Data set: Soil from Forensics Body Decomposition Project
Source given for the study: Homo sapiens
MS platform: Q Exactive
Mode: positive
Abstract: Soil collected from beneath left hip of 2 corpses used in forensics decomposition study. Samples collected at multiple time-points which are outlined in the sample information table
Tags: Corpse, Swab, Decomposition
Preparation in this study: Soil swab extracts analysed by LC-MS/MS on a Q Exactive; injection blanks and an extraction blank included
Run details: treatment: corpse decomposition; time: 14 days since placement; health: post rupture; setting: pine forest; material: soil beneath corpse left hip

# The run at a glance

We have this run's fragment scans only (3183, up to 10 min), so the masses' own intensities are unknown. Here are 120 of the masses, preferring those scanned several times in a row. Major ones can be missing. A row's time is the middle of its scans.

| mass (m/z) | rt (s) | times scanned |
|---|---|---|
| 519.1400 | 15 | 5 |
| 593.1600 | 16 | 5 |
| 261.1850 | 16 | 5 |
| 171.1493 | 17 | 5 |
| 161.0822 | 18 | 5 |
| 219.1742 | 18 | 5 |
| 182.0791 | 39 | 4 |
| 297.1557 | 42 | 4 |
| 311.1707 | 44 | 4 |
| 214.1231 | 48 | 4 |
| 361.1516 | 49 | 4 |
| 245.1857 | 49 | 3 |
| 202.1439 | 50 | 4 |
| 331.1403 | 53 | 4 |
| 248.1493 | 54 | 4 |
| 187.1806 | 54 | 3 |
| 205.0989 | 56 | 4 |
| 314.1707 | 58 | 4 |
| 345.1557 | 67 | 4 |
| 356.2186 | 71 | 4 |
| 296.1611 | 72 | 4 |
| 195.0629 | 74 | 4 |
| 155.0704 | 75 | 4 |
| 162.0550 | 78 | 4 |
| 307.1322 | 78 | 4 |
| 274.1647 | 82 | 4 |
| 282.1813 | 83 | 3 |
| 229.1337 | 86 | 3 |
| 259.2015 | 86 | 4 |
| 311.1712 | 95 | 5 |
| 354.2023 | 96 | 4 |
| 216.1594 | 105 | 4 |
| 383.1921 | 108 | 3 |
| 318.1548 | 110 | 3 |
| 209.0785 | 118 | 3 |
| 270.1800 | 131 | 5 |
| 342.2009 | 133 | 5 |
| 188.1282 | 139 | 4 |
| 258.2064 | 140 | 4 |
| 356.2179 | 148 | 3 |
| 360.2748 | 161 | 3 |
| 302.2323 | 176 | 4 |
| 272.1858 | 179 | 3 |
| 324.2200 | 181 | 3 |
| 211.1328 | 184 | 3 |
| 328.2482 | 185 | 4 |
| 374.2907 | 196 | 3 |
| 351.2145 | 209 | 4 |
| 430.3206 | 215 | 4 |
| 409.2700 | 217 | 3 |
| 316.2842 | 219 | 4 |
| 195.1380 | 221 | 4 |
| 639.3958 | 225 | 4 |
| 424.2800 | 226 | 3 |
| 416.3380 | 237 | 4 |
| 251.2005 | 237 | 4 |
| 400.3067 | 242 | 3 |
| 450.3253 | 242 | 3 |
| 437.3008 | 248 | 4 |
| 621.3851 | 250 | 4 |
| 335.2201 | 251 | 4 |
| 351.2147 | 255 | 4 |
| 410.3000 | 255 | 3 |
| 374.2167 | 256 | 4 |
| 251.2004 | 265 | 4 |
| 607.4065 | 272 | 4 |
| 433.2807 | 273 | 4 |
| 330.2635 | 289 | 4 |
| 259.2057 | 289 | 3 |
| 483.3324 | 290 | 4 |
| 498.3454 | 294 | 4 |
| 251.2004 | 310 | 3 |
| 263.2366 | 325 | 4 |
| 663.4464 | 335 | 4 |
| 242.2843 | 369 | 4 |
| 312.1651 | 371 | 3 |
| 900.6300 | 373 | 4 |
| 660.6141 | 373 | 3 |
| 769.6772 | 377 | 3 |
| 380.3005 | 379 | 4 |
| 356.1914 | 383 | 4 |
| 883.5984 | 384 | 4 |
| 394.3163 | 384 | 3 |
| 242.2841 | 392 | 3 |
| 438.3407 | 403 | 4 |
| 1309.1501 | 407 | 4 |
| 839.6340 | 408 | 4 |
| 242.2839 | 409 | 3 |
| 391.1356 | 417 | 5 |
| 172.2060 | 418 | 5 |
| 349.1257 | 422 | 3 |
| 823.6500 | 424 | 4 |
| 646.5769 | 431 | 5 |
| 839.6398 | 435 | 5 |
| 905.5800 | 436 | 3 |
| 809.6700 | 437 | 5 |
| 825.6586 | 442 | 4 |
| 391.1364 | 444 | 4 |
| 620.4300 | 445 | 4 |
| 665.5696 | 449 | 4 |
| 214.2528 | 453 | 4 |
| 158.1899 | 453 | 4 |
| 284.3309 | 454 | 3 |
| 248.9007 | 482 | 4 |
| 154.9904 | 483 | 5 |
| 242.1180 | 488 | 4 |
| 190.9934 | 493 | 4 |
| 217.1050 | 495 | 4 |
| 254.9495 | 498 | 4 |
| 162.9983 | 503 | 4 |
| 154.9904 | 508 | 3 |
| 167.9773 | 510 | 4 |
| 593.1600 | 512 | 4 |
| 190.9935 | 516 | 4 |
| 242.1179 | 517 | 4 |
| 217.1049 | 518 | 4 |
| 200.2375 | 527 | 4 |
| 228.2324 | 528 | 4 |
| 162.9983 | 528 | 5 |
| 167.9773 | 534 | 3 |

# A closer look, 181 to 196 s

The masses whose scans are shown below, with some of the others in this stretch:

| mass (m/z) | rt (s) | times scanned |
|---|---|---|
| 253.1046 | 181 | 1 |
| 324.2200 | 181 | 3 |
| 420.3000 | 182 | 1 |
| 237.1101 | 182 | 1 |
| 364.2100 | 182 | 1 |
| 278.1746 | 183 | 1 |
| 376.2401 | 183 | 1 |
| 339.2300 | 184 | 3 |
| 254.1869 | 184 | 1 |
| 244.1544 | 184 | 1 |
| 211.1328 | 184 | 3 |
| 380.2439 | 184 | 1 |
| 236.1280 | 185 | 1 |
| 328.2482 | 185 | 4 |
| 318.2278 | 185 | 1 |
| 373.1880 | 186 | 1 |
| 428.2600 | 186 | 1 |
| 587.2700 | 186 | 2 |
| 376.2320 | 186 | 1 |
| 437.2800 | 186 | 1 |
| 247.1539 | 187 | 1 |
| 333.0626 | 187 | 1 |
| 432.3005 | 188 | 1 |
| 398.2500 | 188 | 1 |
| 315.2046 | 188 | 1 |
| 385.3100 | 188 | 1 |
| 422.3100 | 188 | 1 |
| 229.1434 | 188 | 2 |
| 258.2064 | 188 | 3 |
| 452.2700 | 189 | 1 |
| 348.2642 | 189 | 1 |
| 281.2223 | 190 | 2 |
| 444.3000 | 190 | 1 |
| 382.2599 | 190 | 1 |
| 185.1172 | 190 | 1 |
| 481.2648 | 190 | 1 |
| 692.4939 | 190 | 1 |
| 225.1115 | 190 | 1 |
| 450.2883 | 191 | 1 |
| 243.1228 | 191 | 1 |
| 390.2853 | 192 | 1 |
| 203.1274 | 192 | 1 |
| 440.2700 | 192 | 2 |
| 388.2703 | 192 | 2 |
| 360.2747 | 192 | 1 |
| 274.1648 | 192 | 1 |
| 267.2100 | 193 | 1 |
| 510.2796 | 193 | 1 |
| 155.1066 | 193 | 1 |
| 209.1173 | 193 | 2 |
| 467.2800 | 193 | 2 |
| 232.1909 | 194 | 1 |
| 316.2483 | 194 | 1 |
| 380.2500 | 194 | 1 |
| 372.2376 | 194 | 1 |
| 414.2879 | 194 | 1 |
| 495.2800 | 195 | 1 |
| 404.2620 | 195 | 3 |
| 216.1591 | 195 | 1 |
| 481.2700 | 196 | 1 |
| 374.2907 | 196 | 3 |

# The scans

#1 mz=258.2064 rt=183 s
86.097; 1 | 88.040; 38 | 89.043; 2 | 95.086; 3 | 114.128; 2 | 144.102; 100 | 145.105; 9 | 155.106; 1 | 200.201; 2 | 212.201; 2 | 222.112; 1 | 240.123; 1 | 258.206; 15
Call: Composition C14H28NO3+; not identified further. Likely class: Carboxylic acids and derivatives.
Annotated peaks: 88.040: C3H6NO2+; 144.102: C7H14NO2+; 258.206: precursor

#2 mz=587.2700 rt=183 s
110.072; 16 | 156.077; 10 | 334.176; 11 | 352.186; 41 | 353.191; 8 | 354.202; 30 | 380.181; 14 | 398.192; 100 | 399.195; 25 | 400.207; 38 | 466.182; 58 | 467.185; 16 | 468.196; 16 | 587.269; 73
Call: Fragments with one fitting formula: 156.077 C6H10N3O2+, 110.072 C5H8N3+.

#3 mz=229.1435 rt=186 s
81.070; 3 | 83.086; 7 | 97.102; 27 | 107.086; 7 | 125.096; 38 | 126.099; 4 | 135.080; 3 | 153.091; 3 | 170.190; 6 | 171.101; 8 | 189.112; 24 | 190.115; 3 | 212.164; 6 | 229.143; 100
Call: Composition C12H21O4+; not identified further.
Annotated peaks: 81.070: C6H9+; 83.086: C6H11+; 97.102: C7H13+; 107.086: C8H11+; 135.080: C9H11O+; 153.091: C9H13O2+; 171.101: C9H15O3+; 189.112: C9H17O4+; 229.143: precursor

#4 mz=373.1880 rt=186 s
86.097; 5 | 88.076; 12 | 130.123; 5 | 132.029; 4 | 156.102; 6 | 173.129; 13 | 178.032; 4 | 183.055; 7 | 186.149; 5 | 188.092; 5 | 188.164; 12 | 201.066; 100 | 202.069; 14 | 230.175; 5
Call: Fragments with one fitting formula: 173.129 C8H17N2O2+, 156.102 C8H14NO2+, 88.076 C4H10NO+.

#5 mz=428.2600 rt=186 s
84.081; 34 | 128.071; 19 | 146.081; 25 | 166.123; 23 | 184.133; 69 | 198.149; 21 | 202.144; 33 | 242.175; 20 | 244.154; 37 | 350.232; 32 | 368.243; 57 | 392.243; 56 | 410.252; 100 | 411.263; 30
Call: Fragments with one fitting formula: 146.081 C6H12NO3+, 128.071 C6H10NO2+, 84.081 C5H10N+. Candidate ion formulas, none certain: C20H39NNaO7+, score 0.32.

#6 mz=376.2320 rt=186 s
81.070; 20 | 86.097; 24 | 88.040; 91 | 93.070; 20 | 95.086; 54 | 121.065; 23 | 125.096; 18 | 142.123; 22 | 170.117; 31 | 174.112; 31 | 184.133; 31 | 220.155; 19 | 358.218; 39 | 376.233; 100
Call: Fragments with one fitting formula: 142.123 C8H16NO+, 121.065 C8H9O+, 95.086 C7H11+, 93.070 C7H9+, 88.040 C3H6NO2+, 86.097 C5H12N+, 81.070 C6H9+.

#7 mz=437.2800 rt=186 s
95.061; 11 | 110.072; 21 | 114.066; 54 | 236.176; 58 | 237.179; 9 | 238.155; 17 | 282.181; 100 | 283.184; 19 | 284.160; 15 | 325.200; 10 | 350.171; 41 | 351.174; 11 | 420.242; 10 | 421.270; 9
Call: Fragments with one fitting formula: 114.066 C4H8N3O+, 110.072 C5H8N3+, 95.061 C5H7N2+.

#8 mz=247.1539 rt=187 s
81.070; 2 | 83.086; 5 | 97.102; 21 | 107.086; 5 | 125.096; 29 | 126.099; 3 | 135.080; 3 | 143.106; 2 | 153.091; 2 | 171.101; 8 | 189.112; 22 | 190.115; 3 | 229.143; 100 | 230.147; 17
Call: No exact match. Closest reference: Azelaic acid, O=C(O)CCCCCCCC(=O)O ([M+H]+ 189.1121), shifted by +58.0419 (+C3H6O). So [M+H]+ of C12H22O5. The formula is firmer than the structure.
Annotated peaks: 81.070: C6H9+; 83.086: C6H11+; 97.102: C7H13+; 107.086: C8H11+; 135.080: C9H11O+; 143.106: C8H15O2+; 153.091: C9H13O2+; 171.101: C9H15O3+; 229.143: C12H21O4+

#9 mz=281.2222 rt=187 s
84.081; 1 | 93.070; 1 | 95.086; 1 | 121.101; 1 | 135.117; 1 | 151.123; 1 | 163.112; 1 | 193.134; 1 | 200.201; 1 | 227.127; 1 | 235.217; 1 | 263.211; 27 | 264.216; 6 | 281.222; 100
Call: Likely formula C16H28N2O2 ([M+H]+, ion C16H29N2O2+).
Annotated peaks: 163.112: C11H15O+; 263.211: C16H27N2O+; 281.222: precursor

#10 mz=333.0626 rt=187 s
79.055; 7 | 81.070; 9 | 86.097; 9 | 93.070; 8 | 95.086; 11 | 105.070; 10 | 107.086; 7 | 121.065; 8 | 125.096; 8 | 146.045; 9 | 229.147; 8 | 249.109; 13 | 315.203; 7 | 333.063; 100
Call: Composition C12H14N4NaO4S+; not identified further. Likely class: Benzene and substituted derivatives. This ion alone may not settle the call.
Annotated peaks: 79.055: C6H7+; 81.070: C6H9+; 93.070: C7H9+; 95.086: C7H11+; 105.070: C8H9+; 107.086: C8H11+; 121.065: C8H9O+; 146.045: C5H8NO4+; 333.063: precursor

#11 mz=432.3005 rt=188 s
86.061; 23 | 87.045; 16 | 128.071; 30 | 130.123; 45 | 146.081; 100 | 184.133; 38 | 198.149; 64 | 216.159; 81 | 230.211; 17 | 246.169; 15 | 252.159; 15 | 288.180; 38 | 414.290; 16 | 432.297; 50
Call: Neutral losses: H2O to 414.290. Fragments with one fitting formula: 146.081 C6H12NO3+, 130.123 C7H16NO+, 128.071 C6H10NO2+, 87.045 C4H7O2+, 86.061 C4H8NO+.

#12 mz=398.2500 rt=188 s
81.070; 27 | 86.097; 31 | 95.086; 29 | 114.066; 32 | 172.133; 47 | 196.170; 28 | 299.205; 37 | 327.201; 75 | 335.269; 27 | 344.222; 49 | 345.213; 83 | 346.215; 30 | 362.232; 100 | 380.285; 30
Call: Fragments with one fitting formula: 114.066 C4H8N3O+, 95.086 C7H11+, 86.097 C5H12N+, 81.070 C6H9+.

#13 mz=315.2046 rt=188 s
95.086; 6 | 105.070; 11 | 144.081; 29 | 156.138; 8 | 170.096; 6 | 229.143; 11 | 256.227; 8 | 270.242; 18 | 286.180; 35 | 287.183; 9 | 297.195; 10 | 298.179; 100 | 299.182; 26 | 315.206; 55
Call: Neutral losses: NH3 to 298.179, H2O to 297.195. Fragments with one fitting formula: 170.096 C12H12N+, 156.138 C9H18NO+, 105.070 C8H9+, 95.086 C7H11+.

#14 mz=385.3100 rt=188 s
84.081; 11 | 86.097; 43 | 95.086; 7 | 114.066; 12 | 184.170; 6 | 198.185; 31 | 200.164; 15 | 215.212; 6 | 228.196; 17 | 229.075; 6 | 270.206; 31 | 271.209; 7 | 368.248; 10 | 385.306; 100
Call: Fragments with one fitting formula: 114.066 C4H8N3O+, 95.086 C7H11+, 86.097 C5H12N+, 84.081 C5H10N+.

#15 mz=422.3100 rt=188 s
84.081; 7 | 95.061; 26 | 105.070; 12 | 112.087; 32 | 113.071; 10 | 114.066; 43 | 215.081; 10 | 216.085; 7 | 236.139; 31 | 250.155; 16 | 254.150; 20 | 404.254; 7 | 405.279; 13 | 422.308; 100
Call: Fragments with one fitting formula: 114.066 C4H8N3O+, 113.071 C5H9N2O+, 112.087 C5H10N3+, 105.070 C8H9+, 95.061 C5H7N2+, 84.081 C5H10N+.

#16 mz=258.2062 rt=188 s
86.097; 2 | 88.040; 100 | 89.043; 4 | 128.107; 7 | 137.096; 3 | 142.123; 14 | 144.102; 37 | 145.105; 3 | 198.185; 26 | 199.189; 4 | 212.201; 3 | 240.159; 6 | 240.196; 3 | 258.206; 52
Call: Composition C14H28NO3+; not identified further.
Annotated peaks: 88.040: C3H6NO2+; 128.107: C7H14NO+; 142.123: C8H16NO+; 144.102: C7H14NO2+; 198.185: C12H24NO+; 258.206: precursor

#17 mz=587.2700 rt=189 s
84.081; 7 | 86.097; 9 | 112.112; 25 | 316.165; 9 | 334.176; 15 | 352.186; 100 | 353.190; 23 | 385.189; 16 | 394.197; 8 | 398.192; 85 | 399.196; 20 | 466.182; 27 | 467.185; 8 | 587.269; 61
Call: Fragments with one fitting formula: 112.112 C7H14N+, 86.097 C5H12N+, 84.081 C5H10N+.

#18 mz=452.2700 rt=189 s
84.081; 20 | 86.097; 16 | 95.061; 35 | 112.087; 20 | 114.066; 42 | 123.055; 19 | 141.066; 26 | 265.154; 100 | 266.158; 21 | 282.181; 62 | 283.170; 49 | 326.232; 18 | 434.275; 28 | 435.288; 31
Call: Fragments with one fitting formula: 141.066 C6H9N2O2+, 123.055 C6H7N2O+, 114.066 C4H8N3O+, 112.087 C5H10N3+, 95.061 C5H7N2+, 86.097 C5H12N+, 84.081 C5H10N+.

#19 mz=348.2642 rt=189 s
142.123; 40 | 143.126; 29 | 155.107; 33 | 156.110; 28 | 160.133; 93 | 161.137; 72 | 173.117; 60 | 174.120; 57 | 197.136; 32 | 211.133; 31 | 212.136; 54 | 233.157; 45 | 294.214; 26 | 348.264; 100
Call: Fragments with one fitting formula: 142.123 C8H16NO+.

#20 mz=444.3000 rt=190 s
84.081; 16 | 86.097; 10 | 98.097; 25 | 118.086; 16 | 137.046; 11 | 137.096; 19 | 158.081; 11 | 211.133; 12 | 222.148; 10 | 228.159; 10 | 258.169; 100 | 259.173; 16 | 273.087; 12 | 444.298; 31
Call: Fragments with one fitting formula: 137.096 C9H13O+, 118.086 C5H12NO2+, 98.097 C6H12N+, 86.097 C5H12N+, 84.081 C5H10N+.

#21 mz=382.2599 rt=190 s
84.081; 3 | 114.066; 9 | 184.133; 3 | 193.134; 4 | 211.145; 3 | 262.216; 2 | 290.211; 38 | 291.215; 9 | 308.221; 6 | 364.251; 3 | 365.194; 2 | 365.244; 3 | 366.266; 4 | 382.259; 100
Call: Candidate ion formulas, none certain: C21H36NO5+, score 0.59; C22H32N5O+, score 0.26. The first would be C21H35NO5 as [M+H]+. Assuming C21H36NO5+: assigned ions: 308.221 C18H30NO3+, 290.211 C18H28NO2+, 262.216 C17H28NO+, 184.133 C10H18NO2+, 84.081 C5H10N+.

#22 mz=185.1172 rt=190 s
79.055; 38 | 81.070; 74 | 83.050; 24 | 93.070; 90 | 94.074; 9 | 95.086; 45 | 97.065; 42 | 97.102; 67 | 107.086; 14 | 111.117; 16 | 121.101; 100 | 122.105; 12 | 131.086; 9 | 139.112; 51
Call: Likely formula C10H16O3 ([M+H]+, ion C10H17O3+).
Annotated peaks: 79.055: C6H7+; 81.070: C6H9+; 83.050: C5H7O+; 93.070: C7H9+; 95.086: C7H11+; 97.065: C6H9O+; 97.102: C7H13+; 107.086: C8H11+; 111.117: C8H15+; 131.086: C10H11+; 139.112: C9H15O+

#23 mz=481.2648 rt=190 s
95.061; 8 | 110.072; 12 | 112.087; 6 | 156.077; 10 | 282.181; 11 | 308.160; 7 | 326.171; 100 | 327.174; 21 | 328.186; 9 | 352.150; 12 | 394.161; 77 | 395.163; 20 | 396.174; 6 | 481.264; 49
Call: Fragments with one fitting formula: 156.077 C6H10N3O2+, 112.087 C5H10N3+, 110.072 C5H8N3+, 95.061 C5H7N2+.

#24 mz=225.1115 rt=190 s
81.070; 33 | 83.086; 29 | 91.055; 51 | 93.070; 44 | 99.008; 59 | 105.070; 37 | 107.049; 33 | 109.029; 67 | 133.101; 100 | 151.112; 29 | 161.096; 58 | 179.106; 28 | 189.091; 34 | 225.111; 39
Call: Composition C12H17O4+; not identified further.
Annotated peaks: 81.070: C6H9+; 83.086: C6H11+; 91.055: C7H7+; 93.070: C7H9+; 99.008: C4H3O3+; 105.070: C8H9+; 107.049: C7H7O+; 109.029: C6H5O2+; 151.112: C10H15O+; 161.096: C11H13O+; 179.106: C11H15O2+; 189.091: C12H13O2+; 225.111: precursor

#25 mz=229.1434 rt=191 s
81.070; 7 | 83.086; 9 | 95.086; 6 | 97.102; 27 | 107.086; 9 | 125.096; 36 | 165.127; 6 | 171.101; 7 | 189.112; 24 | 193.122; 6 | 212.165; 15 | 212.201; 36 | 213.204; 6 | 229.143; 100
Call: Elutes with scan 8, and together they fit one molecule, C12H22O5, as [M+H]+ there and [M+H-H2O]+ here. The ion is then C12H21O4+.
Annotated peaks: 81.070: C6H9+; 83.086: C6H11+; 95.086: C7H11+; 97.102: C7H13+; 107.086: C8H11+; 165.127: C11H17O+; 171.101: C9H15O3+; 189.112: C9H17O4+; 193.122: C12H17O2+; 229.143: precursor
Possible structures for C12H20O4 [M+H]+ (probability): 1,5-dioxacyclotetradecane-6,14-dione, O=C1CCCCCCCC(=O)OCCCO1: 23%; 2-methyl-1,4-dioxacyclotridecane-5,13-dione, CC1COC(=O)CCCCCCCC(=O)O1: 11%; something else: 66%

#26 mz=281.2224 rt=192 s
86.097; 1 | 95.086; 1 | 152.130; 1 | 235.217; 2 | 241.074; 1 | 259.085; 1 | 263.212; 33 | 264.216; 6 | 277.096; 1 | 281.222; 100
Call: Likely formula C16H28N2O2 ([M+H]+, ion C16H29N2O2+).
Annotated peaks: 235.217: C15H27N2+; 263.212: C16H27N2O+; 281.222: precursor

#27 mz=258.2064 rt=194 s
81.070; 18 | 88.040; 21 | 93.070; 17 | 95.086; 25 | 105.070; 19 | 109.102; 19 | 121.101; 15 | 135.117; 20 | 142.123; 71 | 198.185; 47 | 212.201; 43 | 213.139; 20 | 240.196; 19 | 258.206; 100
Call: Likely formula C14H27NO3 ([M+H]+, ion C14H28NO3+).
Annotated peaks: 81.070: C6H9+; 88.040: C3H6NO2+; 93.070: C7H9+; 95.086: C7H11+; 105.070: C8H9+; 109.102: C8H13+; 135.117: C10H15+; 142.123: C8H16NO+; 198.185: C12H24NO+; 212.201: C13H26NO+; 240.196: C14H26NO2+; 258.206: precursor

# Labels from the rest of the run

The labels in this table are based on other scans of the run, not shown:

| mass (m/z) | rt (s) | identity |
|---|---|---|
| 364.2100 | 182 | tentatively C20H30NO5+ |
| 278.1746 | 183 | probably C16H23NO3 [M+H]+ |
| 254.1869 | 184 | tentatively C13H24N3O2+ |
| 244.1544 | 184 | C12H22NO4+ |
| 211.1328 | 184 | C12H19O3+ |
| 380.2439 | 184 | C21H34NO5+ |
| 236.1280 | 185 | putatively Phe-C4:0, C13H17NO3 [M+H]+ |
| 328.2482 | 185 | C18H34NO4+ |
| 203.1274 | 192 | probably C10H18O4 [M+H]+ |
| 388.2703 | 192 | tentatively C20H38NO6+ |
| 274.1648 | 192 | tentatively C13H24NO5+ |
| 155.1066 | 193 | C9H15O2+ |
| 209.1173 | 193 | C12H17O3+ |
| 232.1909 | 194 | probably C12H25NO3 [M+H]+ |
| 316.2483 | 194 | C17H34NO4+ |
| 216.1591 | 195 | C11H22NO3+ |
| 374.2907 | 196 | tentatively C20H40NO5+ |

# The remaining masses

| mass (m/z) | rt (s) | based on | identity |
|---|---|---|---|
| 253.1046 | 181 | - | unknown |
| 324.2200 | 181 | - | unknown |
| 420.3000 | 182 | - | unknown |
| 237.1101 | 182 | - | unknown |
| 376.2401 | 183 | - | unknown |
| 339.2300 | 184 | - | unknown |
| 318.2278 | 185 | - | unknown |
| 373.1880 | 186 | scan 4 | unknown |
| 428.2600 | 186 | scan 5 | unknown |
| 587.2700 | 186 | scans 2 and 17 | unknown |
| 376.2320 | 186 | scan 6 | unknown |
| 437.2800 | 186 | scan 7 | unknown |
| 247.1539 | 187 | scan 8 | probably C12H22O5 [M+H]+ |
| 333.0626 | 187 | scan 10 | probably C12H14N4NaO4S+ |
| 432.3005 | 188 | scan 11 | unknown |
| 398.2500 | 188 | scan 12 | unknown |
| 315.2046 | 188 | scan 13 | unknown |
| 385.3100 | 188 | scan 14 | unknown |
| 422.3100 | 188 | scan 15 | unknown |
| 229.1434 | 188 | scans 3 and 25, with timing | probably [M+H-H2O]+ of the molecule that gives 247.1539 (C12H22O5) |
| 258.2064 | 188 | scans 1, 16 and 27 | probably C14H27NO3 [M+H]+ |
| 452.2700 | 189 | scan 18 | unknown |
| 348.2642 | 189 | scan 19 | unknown |
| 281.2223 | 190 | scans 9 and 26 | probably C16H28N2O2 [M+H]+ |
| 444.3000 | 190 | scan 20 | unknown |
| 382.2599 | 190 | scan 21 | unknown |
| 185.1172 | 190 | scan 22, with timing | probably [M+H-H2O]+ of the molecule that gives 203.1274 (C10H18O4) |
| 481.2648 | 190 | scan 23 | unknown |
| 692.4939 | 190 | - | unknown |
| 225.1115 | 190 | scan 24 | C12H17O4+ |
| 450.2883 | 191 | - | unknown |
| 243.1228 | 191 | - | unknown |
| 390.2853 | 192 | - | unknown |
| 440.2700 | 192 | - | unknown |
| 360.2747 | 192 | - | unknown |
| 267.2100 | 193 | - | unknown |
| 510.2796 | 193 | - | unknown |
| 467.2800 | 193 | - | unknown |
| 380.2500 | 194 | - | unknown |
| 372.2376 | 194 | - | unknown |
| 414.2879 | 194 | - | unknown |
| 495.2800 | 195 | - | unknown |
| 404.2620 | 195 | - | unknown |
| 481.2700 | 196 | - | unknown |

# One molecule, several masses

- At 187 s, 2 masses probably come from one molecule, C12H22O5: 247.1539 [M+H]+ and 229.1434 [M+H-H2O]+.
- At 192 s, 2 masses probably come from one molecule, C10H18O4: 203.1274 [M+H]+ and 185.1172 [M+H-H2O]+.